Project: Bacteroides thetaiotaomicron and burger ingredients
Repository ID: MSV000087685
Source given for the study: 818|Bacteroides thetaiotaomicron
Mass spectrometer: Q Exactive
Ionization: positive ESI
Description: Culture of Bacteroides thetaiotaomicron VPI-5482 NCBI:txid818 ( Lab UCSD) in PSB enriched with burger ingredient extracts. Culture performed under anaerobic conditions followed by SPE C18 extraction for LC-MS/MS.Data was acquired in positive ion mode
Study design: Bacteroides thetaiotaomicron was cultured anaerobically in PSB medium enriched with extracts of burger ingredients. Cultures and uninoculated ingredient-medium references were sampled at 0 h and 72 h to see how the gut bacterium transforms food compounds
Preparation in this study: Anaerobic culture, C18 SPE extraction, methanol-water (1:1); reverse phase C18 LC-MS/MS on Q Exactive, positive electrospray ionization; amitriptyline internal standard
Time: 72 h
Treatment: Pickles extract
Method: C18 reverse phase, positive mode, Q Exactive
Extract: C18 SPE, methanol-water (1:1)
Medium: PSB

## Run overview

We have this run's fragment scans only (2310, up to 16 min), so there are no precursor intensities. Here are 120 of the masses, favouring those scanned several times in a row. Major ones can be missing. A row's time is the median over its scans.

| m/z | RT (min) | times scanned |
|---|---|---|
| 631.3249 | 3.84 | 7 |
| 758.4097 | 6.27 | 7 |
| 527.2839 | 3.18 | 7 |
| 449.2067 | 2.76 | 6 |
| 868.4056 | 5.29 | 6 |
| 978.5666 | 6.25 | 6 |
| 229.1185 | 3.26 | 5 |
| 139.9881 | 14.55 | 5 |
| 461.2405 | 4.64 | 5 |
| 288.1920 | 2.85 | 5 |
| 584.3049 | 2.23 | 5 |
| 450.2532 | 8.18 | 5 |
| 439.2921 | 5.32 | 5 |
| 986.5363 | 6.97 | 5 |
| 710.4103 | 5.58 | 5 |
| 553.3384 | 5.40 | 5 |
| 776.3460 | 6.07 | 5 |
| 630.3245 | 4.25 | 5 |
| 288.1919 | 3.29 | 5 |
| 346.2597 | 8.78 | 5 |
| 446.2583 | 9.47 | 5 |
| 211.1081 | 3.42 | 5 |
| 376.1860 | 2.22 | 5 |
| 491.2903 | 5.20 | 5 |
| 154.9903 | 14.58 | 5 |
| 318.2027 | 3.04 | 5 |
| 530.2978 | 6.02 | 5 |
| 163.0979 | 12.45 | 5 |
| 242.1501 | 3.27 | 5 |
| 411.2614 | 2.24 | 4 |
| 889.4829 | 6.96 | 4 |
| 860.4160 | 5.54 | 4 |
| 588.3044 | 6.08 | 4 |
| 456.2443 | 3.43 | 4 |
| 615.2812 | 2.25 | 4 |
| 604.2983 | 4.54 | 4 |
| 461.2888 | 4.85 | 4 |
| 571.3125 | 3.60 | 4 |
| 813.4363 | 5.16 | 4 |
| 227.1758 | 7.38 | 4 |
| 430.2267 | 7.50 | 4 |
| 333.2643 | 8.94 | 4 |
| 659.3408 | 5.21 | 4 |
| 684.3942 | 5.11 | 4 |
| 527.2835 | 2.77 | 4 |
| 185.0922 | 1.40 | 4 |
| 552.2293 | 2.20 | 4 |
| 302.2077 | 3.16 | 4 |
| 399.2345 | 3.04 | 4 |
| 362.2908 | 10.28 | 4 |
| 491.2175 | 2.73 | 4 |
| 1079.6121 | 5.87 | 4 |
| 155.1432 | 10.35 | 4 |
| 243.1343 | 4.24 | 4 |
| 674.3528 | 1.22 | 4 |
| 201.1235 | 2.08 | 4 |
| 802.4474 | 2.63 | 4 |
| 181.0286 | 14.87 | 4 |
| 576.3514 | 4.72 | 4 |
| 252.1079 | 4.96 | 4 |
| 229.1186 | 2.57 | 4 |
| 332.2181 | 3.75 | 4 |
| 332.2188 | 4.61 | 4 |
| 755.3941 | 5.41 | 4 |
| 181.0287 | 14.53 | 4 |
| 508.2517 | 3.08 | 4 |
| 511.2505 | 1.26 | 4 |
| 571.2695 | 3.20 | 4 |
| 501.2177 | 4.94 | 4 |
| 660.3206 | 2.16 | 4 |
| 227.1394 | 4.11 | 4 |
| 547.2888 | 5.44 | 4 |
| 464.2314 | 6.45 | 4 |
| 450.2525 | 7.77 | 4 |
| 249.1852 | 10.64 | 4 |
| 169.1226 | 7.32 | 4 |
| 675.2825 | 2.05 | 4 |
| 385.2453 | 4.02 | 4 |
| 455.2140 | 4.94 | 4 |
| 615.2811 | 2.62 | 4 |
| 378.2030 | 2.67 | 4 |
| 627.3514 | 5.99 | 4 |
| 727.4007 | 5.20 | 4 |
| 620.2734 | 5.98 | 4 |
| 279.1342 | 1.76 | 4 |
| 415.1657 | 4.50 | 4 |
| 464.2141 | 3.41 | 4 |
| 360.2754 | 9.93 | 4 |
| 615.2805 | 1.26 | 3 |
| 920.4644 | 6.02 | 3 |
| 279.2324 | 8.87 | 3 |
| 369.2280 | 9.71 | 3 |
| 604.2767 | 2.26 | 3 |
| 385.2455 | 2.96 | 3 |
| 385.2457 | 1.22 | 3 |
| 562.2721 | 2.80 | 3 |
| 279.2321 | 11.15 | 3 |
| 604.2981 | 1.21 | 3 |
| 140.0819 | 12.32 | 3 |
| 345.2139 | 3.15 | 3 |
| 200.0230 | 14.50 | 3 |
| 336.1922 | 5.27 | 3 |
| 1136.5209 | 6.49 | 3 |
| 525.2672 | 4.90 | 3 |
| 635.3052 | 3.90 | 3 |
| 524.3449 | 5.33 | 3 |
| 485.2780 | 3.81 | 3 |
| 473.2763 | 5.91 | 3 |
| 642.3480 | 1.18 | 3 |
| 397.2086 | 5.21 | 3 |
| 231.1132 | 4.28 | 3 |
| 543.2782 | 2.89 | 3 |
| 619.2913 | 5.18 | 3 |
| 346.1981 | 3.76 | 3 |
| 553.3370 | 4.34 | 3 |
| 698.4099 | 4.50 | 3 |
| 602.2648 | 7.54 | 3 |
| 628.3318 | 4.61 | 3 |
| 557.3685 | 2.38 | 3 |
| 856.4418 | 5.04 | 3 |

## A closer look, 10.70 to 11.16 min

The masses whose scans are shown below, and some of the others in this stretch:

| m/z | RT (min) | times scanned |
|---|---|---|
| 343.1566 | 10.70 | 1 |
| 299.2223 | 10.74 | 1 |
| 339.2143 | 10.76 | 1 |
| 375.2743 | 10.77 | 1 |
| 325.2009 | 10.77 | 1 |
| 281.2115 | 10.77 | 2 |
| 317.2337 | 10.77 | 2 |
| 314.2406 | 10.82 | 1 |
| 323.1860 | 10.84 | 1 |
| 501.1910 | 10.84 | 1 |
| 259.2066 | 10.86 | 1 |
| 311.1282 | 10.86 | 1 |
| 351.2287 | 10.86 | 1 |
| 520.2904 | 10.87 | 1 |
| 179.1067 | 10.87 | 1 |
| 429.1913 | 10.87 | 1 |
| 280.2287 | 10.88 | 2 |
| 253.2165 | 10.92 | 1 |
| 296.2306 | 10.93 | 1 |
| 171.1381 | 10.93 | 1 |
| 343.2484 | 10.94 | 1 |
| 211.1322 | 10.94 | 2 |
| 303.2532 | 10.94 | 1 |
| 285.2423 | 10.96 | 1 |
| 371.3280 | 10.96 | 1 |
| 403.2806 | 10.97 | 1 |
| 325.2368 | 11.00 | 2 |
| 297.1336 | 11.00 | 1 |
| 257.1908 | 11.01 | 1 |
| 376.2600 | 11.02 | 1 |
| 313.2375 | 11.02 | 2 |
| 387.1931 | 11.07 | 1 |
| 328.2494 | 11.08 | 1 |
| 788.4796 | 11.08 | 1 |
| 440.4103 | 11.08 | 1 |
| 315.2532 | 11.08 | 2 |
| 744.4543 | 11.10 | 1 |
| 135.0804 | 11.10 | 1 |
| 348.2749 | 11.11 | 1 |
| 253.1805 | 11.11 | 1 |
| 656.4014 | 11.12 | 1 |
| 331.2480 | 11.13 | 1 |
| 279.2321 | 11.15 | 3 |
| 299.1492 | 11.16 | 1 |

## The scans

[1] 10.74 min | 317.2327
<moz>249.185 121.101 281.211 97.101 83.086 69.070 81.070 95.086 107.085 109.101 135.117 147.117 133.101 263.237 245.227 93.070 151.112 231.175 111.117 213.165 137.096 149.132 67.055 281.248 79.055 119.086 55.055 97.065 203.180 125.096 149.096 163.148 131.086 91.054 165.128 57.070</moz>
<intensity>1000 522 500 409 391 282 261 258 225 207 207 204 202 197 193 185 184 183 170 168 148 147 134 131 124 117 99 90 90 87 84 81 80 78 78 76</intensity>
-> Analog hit: Nephromopsic acid | CCCCCCCCCCCCCC1OC(=O)C(C)C1C(=O)O | [M+CH3OH+H]+ | delta -42.0470 | -C3H6. Ion C17H33O5+, neutral C16H28O4. The link is tentative.
Peaks: 55.055 = C4H7+; 57.070 = C4H9+; 67.055 = C5H7+; 69.070 = C5H9+; 79.055 = C6H7+; 81.070 = C6H9+; 83.086 = C6H11+; 91.054 = C7H7+; 93.070 = C7H9+; 95.086 = C7H11+; 97.101 = C7H13+; 107.085 = C8H11+; 109.101 = C8H13+; 111.117 = C8H15+; 119.086 = C9H11+; 121.101 = C9H13+; 133.101 = C10H13+; 135.117 = C10H15+; 137.096 = C9H13O+; 147.117 = C11H15+; 149.132 = C11H17+; 151.112 = C10H15O+; 203.180 = C15H23+; 231.175 = C16H23O+; 249.185 = C16H25O2+; 281.211 = C17H29O3+

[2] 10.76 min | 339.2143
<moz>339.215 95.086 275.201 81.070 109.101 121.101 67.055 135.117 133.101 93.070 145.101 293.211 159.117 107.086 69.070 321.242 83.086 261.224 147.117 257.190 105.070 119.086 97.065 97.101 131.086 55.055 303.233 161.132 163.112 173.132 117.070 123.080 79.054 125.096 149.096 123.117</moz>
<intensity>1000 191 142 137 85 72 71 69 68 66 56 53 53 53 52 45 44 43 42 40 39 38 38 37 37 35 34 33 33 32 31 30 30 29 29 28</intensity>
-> Fragments with one fitting formula: 173.132 C13H17+, 161.132 C12H17+, 159.117 C12H15+, 147.117 C11H15+, 145.101 C11H13+, 135.117 C10H15+, 133.101 C10H13+, 131.086 C10H11+, 125.096 C8H13O+, 123.117 C9H15+, 123.080 C8H11O+, 121.101 C9H13+, 119.086 C9H11+, 117.070 C9H9+, 109.101 C8H13+, 107.086 C8H11+, 105.070 C8H9+, 97.101 C7H13+, 97.065 C6H9O+, 95.086 C7H11+, 93.070 C7H9+, 83.086 C6H11+, 81.070 C6H9+, 79.054 C6H7+, 69.070 C5H9+, 67.055 C5H7+, 55.055 C4H7+. No confident formula. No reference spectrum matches.

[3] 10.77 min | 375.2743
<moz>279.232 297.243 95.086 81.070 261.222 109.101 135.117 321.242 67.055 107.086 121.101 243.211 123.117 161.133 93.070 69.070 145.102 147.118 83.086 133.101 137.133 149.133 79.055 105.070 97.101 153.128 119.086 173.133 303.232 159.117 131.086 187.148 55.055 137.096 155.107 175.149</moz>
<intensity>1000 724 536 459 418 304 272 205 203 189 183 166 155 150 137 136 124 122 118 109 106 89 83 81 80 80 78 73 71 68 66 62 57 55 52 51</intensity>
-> C20H39O6+; most likely C20H38O6 as [M+H]+. No structure assigned. Estimated probability 0.99.
Peaks: 55.055 = C4H7+; 67.055 = C5H7+; 69.070 = C5H9+; 79.055 = C6H7+; 81.070 = C6H9+; 83.086 = C6H11+; 93.070 = C7H9+; 95.086 = C7H11+; 97.101 = C7H13+; 105.070 = C8H9+; 107.086 = C8H11+; 109.101 = C8H13+; 119.086 = C9H11+; 121.101 = C9H13+; 123.117 = C9H15+; 131.086 = C10H11+; 133.101 = C10H13+; 135.117 = C10H15+; 137.096 = C9H13O+; 137.133 = C10H17+; 145.102 = C11H13+; 147.118 = C11H15+; 149.133 = C11H17+; 153.128 = C10H17O+; 155.107 = C9H15O2+; 159.117 = C12H15+; 161.133 = C12H17+; 173.133 = C13H17+; 175.149 = C13H19+; 187.148 = C14H19+; 243.211 = C18H27+; 261.222 = C18H29O+; 279.232 = C18H31O2+; 297.243 = C18H33O3+; 303.232 = C20H31O2+; 321.242 = C20H33O3+

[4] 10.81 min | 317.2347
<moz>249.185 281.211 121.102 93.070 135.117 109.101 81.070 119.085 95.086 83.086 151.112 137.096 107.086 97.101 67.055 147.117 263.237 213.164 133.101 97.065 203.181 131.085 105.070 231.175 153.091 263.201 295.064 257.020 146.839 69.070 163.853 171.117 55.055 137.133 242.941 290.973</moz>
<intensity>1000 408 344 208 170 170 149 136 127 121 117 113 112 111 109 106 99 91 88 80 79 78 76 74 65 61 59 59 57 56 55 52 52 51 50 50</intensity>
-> Fragments with one fitting formula: 137.133 C10H17+, 109.101 C8H13+, 107.086 C8H11+, 105.070 C8H9+, 97.101 C7H13+, 97.065 C6H9O+, 95.086 C7H11+, 93.070 C7H9+, 83.086 C6H11+, 81.070 C6H9+, 69.070 C5H9+, 67.055 C5H7+, 55.055 C4H7+. No confident formula. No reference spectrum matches.

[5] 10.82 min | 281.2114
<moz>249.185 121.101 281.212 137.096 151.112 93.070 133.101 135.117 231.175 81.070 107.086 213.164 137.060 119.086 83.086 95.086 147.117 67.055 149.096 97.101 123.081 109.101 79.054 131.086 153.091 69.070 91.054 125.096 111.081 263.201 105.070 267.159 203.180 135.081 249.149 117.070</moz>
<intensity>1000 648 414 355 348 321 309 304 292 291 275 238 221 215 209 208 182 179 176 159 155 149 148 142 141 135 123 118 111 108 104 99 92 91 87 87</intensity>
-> Ion formula C17H29O3+; adduct and structure open. Estimated probability 1.00.
Peaks: 67.055 = C5H7+; 69.070 = C5H9+; 79.054 = C6H7+; 81.070 = C6H9+; 83.086 = C6H11+; 91.054 = C7H7+; 93.070 = C7H9+; 95.086 = C7H11+; 97.101 = C7H13+; 105.070 = C8H9+; 107.086 = C8H11+; 109.101 = C8H13+; 111.081 = C7H11O+; 117.070 = C9H9+; 119.086 = C9H11+; 121.101 = C9H13+; 123.081 = C8H11O+; 125.096 = C8H13O+; 131.086 = C10H11+; 133.101 = C10H13+; 135.081 = C9H11O+; 135.117 = C10H15+; 137.060 = C8H9O2+; 137.096 = C9H13O+; 147.117 = C11H15+; 149.096 = C10H13O+; 151.112 = C10H15O+; 153.091 = C9H13O2+; 203.180 = C15H23+; 213.164 = C16H21+; 231.175 = C16H23O+; 249.185 = C16H25O2+; 263.201 = C17H27O2+; 281.212 = precursor

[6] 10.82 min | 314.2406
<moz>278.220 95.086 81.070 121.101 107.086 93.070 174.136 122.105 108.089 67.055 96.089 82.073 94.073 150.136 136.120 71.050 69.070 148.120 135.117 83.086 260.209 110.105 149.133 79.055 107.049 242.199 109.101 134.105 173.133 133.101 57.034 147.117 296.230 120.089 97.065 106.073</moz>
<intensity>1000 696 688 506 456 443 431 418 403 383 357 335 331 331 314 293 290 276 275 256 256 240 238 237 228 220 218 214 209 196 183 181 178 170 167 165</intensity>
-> Ion formula C18H33O4+; adduct and structure open. The selected precursor is its M+1 isotope peak. Estimated probability 0.96.

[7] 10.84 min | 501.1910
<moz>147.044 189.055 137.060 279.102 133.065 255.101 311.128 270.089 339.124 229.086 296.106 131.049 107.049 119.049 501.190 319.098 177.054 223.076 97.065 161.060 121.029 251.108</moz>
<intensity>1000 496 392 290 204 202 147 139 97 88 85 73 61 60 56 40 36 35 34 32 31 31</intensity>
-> Tentative composition C30H29O7+. Estimated probability 0.78.
Peaks: 107.049 = C7H7O+; 119.049 = C8H7O+; 131.049 = C9H7O+; 133.065 = C9H9O+; 137.060 = C8H9O2+; 147.044 = C9H7O2+; 189.055 = C11H9O3+; 229.086 = C14H13O3+; 255.101 = C16H15O3+; 270.089 = C16H14O4+•; 279.102 = C18H15O3+; 311.128 = C19H19O4+; 339.124 = C20H19O5+; 501.190 = precursor

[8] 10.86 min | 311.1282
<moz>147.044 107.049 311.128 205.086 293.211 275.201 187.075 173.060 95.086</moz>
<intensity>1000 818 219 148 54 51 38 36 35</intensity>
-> C19H19O4+; most likely C19H18O4 as [M+H]+. No structure assigned. Estimated probability 0.82.
Peaks: 107.049 = C7H7O+; 147.044 = C9H7O2+; 205.086 = C12H13O3+; 311.128 = precursor
Possible structures for C19H18O4 [M+H]+ (probability): 5-hydroxy-1,7-bis(4-hydroxyphenyl)hepta-4,6-dien-3-one, O=C(C=C(O)C=Cc1ccc(O)cc1)CCc1ccc(O)cc1, p=42%; something else, p=58%

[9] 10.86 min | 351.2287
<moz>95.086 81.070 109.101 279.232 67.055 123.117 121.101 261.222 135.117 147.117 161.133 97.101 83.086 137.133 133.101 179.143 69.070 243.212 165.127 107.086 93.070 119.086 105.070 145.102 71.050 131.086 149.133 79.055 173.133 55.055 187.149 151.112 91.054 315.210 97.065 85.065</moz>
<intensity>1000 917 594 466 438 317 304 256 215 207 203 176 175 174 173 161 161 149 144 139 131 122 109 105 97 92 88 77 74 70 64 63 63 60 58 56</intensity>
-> Fragments with one fitting formula: 173.133 C13H17+, 165.127 C11H17O+, 161.133 C12H17+, 151.112 C10H15O+, 149.133 C11H17+, 147.117 C11H15+, 145.102 C11H13+, 137.133 C10H17+, 135.117 C10H15+, 133.101 C10H13+, 131.086 C10H11+, 123.117 C9H15+, 121.101 C9H13+, 119.086 C9H11+, 109.101 C8H13+, 107.086 C8H11+, 105.070 C8H9+, 97.101 C7H13+, 97.065 C6H9O+, 95.086 C7H11+, 93.070 C7H9+, 91.054 C7H7+, 85.065 C5H9O+, 83.086 C6H11+, 81.070 C6H9+, 79.055 C6H7+, 71.050 C4H7O+, 69.070 C5H9+, 67.055 C5H7+, 55.055 C4H7+. No confident formula. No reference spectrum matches.

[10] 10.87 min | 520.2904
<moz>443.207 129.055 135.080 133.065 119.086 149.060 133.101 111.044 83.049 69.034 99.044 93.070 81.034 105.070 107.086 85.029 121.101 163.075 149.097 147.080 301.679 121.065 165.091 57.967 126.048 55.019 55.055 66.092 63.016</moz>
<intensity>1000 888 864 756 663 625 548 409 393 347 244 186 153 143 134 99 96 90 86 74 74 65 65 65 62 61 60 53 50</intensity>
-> C28H42NO8+; most likely C28H38O8 as [M+NH4]+. No structure assigned. Estimated probability 0.77.
Peaks: 55.019 = C3H3O+; 55.055 = C4H7+; 69.034 = C4H5O+; 81.034 = C5H5O+; 83.049 = C5H7O+; 85.029 = C4H5O2+; 93.070 = C7H9+; 99.044 = C5H7O2+; 105.070 = C8H9+; 107.086 = C8H11+; 111.044 = C6H7O2+; 119.086 = C9H11+; 121.065 = C8H9O+; 121.101 = C9H13+; 129.055 = C6H9O3+; 133.065 = C9H9O+; 133.101 = C10H13+; 135.080 = C9H11O+; 147.080 = C10H11O+; 149.060 = C9H9O2+; 149.097 = C10H13O+; 165.091 = C10H13O2+; 443.207 = C25H31O7+

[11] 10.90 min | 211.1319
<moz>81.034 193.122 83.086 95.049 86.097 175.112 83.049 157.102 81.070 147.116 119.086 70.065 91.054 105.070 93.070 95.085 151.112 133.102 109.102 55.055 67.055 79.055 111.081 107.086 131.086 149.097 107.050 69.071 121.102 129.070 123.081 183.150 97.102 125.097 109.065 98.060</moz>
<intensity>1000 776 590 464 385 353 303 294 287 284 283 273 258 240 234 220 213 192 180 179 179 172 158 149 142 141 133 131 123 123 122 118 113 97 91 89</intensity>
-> Precursor loses H2O to 193.122, 2 H2O to 175.112, C2H4O2 to 151.112, CH2O2 + H2O to 147.116. Fragments with one fitting formula: 151.112 C10H15O+, 149.097 C10H13O+, 147.116 C11H15+, 133.102 C10H13+, 125.097 C8H13O+, 123.081 C8H11O+, 121.102 C9H13+, 119.086 C9H11+, 111.081 C7H11O+, 109.102 C8H13+, 109.065 C7H9O+, 107.086 C8H11+, 107.050 C7H7O+, 105.070 C8H9+, 97.102 C7H13+, 95.085 C7H11+, 95.049 C6H7O+, 93.070 C7H9+, 91.054 C7H7+, 86.097 C5H12N+, 83.086 C6H11+, 83.049 C5H7O+, 81.070 C6H9+, 81.034 C5H5O+, 79.055 C6H7+, 69.071 C5H9+, 67.055 C5H7+. Often a marker: 91.054 (benzyl or tropylium), 86.097 (leucine or isoleucine immonium); isomers are possible. No confident formula. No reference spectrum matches.

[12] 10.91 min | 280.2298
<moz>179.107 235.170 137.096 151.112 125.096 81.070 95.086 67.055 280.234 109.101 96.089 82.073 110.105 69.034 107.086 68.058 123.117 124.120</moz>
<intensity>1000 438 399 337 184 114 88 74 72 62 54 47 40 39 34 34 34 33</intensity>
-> Fragments with one fitting formula: 67.055 C5H7+. No confident formula. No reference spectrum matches.

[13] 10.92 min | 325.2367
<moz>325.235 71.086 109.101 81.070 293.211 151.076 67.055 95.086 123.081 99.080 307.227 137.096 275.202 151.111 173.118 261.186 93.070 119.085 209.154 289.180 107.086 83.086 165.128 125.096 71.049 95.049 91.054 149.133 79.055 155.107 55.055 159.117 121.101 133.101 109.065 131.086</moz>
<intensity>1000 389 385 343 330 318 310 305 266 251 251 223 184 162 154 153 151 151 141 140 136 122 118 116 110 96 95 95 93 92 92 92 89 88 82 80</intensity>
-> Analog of FA 18:3;O; mass difference +30.0106, +CH2O. That gives C19H32O4 ([M+H]+). The link is tentative.
Peaks: 55.055 = C4H7+; 67.055 = C5H7+; 71.049 = C4H7O+; 71.086 = C5H11+; 79.055 = C6H7+; 81.070 = C6H9+; 83.086 = C6H11+; 91.054 = C7H7+; 93.070 = C7H9+; 95.049 = C6H7O+; 95.086 = C7H11+; 99.080 = C6H11O+; 107.086 = C8H11+; 109.065 = C7H9O+; 109.101 = C8H13+; 119.085 = C9H11+; 121.101 = C9H13+; 123.081 = C8H11O+; 125.096 = C8H13O+; 131.086 = C10H11+; 133.101 = C10H13+; 137.096 = C9H13O+; 149.133 = C11H17+; 151.111 = C10H15O+; 155.107 = C9H15O2+; 159.117 = C12H15+; 165.128 = C11H17O+; 209.154 = C13H21O2+; 307.227 = C19H31O3+; 325.235 = precursor

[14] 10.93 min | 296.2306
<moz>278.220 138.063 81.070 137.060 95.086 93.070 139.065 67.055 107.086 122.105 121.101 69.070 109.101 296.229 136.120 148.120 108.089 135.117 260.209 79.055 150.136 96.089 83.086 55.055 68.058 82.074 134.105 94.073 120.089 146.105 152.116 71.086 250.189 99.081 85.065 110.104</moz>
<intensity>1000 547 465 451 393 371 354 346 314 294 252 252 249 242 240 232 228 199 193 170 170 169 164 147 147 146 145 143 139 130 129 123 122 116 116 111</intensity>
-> Ion formula C18H31O3+; adduct and structure open. The selected precursor is its M+1 isotope peak.

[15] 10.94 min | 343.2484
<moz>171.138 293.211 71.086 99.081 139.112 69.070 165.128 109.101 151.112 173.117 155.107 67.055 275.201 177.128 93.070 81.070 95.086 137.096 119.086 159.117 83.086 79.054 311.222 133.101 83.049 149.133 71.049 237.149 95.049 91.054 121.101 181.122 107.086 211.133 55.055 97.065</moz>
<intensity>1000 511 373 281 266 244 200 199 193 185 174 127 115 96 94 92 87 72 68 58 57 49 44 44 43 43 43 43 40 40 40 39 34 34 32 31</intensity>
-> A weak lead: FA 18:2;O3 methyl ester, C19H34O5, [M+H]+. Estimated probability 0.59.
Peaks: 67.055 = C5H7+; 69.070 = C5H9+; 71.049 = C4H7O+; 71.086 = C5H11+; 79.054 = C6H7+; 81.070 = C6H9+; 83.049 = C5H7O+; 83.086 = C6H11+; 93.070 = C7H9+; 95.049 = C6H7O+; 95.086 = C7H11+; 99.081 = C6H11O+; 109.101 = C8H13+; 119.086 = C9H11+; 133.101 = C10H13+; 137.096 = C9H13O+; 139.112 = C9H15O+; 149.133 = C11H17+; 151.112 = C10H15O+; 155.107 = C9H15O2+; 159.117 = C12H15+; 165.128 = C11H17O+; 171.138 = C10H19O2+; 173.117 = C9H17O3+; 177.128 = C12H17O+; 275.201 = C18H27O2+; 293.211 = C18H29O3+; 311.222 = C18H31O4+

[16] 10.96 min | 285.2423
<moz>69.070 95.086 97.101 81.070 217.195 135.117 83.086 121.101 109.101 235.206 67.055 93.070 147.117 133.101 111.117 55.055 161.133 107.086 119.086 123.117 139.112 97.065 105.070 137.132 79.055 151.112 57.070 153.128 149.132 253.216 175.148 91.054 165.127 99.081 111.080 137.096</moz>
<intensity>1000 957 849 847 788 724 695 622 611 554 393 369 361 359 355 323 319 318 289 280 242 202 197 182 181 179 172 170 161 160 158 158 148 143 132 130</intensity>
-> Ion formula C17H33O3+; adduct and structure open. Estimated probability 1.00. Likely class: Fatty Acyls.
Peaks: 55.055 = C4H7+; 57.070 = C4H9+; 67.055 = C5H7+; 69.070 = C5H9+; 79.055 = C6H7+; 81.070 = C6H9+; 83.086 = C6H11+; 91.054 = C7H7+; 93.070 = C7H9+; 95.086 = C7H11+; 97.065 = C6H9O+; 97.101 = C7H13+; 99.081 = C6H11O+; 105.070 = C8H9+; 107.086 = C8H11+; 109.101 = C8H13+; 111.080 = C7H11O+; 111.117 = C8H15+; 119.086 = C9H11+; 121.101 = C9H13+; 123.117 = C9H15+; 133.101 = C10H13+; 135.117 = C10H15+; 137.096 = C9H13O+; 137.132 = C10H17+; 139.112 = C9H15O+; 147.117 = C11H15+; 149.132 = C11H17+; 151.112 = C10H15O+; 153.128 = C10H17O+; 217.195 = C16H25+; 235.206 = C16H27O+; 253.216 = C16H29O2+

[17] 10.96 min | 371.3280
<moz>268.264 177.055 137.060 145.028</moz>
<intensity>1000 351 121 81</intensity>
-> Tentative composition C21H43N2O3+. Estimated probability 0.90.
Peaks: 137.060 = C8H9O2+; 268.264 = C17H34NO+

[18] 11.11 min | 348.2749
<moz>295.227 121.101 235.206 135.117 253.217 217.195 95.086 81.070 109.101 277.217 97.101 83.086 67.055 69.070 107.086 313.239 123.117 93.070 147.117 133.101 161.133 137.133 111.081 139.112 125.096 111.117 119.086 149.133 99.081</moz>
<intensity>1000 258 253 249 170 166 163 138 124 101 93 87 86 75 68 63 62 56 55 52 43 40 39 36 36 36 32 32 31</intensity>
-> C18H38NO5+; most likely C18H34O5 as [M+NH4]+. No structure assigned. Estimated probability 0.99.
Peaks: 67.055 = C5H7+; 69.070 = C5H9+; 81.070 = C6H9+; 83.086 = C6H11+; 93.070 = C7H9+; 95.086 = C7H11+; 97.101 = C7H13+; 107.086 = C8H11+; 109.101 = C8H13+; 121.101 = C9H13+; 123.117 = C9H15+; 133.101 = C10H13+; 135.117 = C10H15+; 147.117 = C11H15+; 161.133 = C12H17+; 217.195 = C16H25+; 235.206 = C16H27O+; 253.217 = C16H29O2+; 277.217 = C18H29O2+; 295.227 = C18H31O3+

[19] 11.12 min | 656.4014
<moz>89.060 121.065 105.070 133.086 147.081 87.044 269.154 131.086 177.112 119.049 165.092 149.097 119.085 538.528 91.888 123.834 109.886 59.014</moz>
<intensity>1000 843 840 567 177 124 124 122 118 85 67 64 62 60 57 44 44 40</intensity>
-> C34H58NO11+; most likely C34H54O11 as [M+NH4]+. No structure assigned. Estimated probability 0.96.
Peaks: 87.044 = C4H7O2+; 89.060 = C4H9O2+; 105.070 = C8H9+; 119.049 = C8H7O+; 119.085 = C9H11+; 121.065 = C8H9O+; 131.086 = C10H11+; 133.086 = C6H13O3+; 147.081 = C10H11O+; 149.097 = C10H13O+; 165.092 = C10H13O2+; 177.112 = C8H17O4+; 269.154 = C18H21O2+
Possible structures for C34H54O11 [M+NH4]+ (probability): CC(c1ccccc1)c1ccc(OCCOCCOCCOCCOCCOCCOCCOCCOCCOCCO)cc1 (in silico), p=8%; CC(c1ccccc1)c1ccccc1OCCOCCOCCOCCOCCOCCOCCOCCOCCOCCO (in silico), p=3%; something else, p=89%

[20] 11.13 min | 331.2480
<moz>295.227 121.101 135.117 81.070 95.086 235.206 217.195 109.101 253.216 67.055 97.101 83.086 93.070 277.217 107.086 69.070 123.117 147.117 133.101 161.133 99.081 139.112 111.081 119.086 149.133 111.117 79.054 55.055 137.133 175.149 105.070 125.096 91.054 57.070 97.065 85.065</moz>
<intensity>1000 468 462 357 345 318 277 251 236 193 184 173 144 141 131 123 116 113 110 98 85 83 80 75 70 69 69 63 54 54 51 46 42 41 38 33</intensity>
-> Appears at about the same time as scan 18, and together they fit one molecule, C18H34O5, as [M+NH4]+ there and [M+H]+ here. That would make the ion C18H35O5+.
Peaks: 55.055 = C4H7+; 57.070 = C4H9+; 67.055 = C5H7+; 69.070 = C5H9+; 79.054 = C6H7+; 81.070 = C6H9+; 83.086 = C6H11+; 91.054 = C7H7+; 93.070 = C7H9+; 95.086 = C7H11+; 97.101 = C7H13+; 99.081 = C6H11O+; 105.070 = C8H9+; 107.086 = C8H11+; 109.101 = C8H13+; 111.081 = C7H11O+; 111.117 = C8H15+; 119.086 = C9H11+; 121.101 = C9H13+; 123.117 = C9H15+; 125.096 = C8H13O+; 133.101 = C10H13+; 135.117 = C10H15+; 137.133 = C10H17+; 139.112 = C9H15O+; 147.117 = C11H15+; 149.133 = C11H17+; 161.133 = C12H17+; 175.149 = C13H19+; 217.195 = C16H25+; 235.206 = C16H27O+; 253.216 = C16H29O2+; 277.217 = C18H29O2+; 295.227 = C18H31O3+

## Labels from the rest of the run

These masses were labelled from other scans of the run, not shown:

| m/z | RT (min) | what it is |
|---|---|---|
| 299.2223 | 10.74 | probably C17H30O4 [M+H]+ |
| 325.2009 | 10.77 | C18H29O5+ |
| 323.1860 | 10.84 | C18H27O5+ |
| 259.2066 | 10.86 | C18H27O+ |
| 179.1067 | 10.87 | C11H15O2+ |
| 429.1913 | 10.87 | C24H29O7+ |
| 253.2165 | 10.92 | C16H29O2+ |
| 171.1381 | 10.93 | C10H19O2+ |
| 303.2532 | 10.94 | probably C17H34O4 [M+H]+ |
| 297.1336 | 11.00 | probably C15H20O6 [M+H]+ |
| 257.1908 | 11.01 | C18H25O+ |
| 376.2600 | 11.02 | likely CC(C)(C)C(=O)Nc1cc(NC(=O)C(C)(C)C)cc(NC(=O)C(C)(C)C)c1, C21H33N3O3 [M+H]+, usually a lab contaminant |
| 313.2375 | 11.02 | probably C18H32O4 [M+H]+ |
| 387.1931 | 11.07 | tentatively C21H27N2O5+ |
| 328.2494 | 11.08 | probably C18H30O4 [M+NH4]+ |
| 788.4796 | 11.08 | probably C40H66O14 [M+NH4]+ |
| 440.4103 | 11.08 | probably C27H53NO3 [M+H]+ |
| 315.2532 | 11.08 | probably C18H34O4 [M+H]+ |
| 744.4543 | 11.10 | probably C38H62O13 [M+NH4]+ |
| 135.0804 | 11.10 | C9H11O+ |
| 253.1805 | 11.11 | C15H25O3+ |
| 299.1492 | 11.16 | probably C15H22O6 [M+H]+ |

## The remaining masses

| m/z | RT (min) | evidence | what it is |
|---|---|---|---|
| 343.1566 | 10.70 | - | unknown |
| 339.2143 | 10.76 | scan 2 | unknown |
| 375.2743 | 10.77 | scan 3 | probably C20H38O6 [M+H]+ |
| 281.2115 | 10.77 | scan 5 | C17H29O3+ |
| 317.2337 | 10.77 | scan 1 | probably C16H28O4 [M+CH3OH+H]+ |
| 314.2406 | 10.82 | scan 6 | perhaps an isotope peak of C18H33O4+ |
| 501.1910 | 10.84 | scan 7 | tentatively C30H29O7+ |
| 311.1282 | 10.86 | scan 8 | probably C19H18O4 [M+H]+ |
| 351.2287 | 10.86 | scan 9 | unknown |
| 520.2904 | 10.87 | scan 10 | probably C28H38O8 [M+NH4]+ |
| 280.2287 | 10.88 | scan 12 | unknown |
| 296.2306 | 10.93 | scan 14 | perhaps an isotope peak of C18H31O3+ |
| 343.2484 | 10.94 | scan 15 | tentatively FA 18:2;O3 methyl ester, C19H34O5 [M+H]+ |
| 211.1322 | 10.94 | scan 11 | unknown |
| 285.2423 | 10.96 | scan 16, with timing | probably [M+H-H2O]+ of the molecule that gives 303.2532 (C17H34O4) |
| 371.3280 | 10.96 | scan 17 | tentatively C21H43N2O3+ |
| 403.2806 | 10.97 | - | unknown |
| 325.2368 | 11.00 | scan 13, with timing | probably [M+H-H2O]+ of the molecule that gives 343.2484 (tentatively FA 18:2;O3 methyl ester) |
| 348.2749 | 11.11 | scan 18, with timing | probably [M+NH4]+ of the molecule that gives 331.2480 (C18H34O5) |
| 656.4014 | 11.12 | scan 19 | probably C34H54O11 [M+NH4]+ |
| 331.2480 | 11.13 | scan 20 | probably C18H34O5 [M+H]+ |
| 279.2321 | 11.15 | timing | probably [M+H-2H2O]+ of the molecule that gives 315.2532 (C18H34O4) |

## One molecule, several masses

- At 10.94 min, 2 masses probably come from one molecule, tentatively FA 18:2;O3 methyl ester (C19H34O5): 343.2484 [M+H]+ and 325.2368 [M+H-H2O]+.
- At 10.94 min, 2 masses probably come from one molecule, C17H34O4: 303.2532 [M+H]+ and 285.2423 [M+H-H2O]+.
- At 11.08 min, 2 masses probably come from one molecule, C18H34O4: 315.2532 [M+H]+ and 279.2321 [M+H-2H2O]+.
- At 11.13 min, 2 masses probably come from one molecule, C18H34O5: 331.2480 [M+H]+ and 348.2749 [M+NH4]+.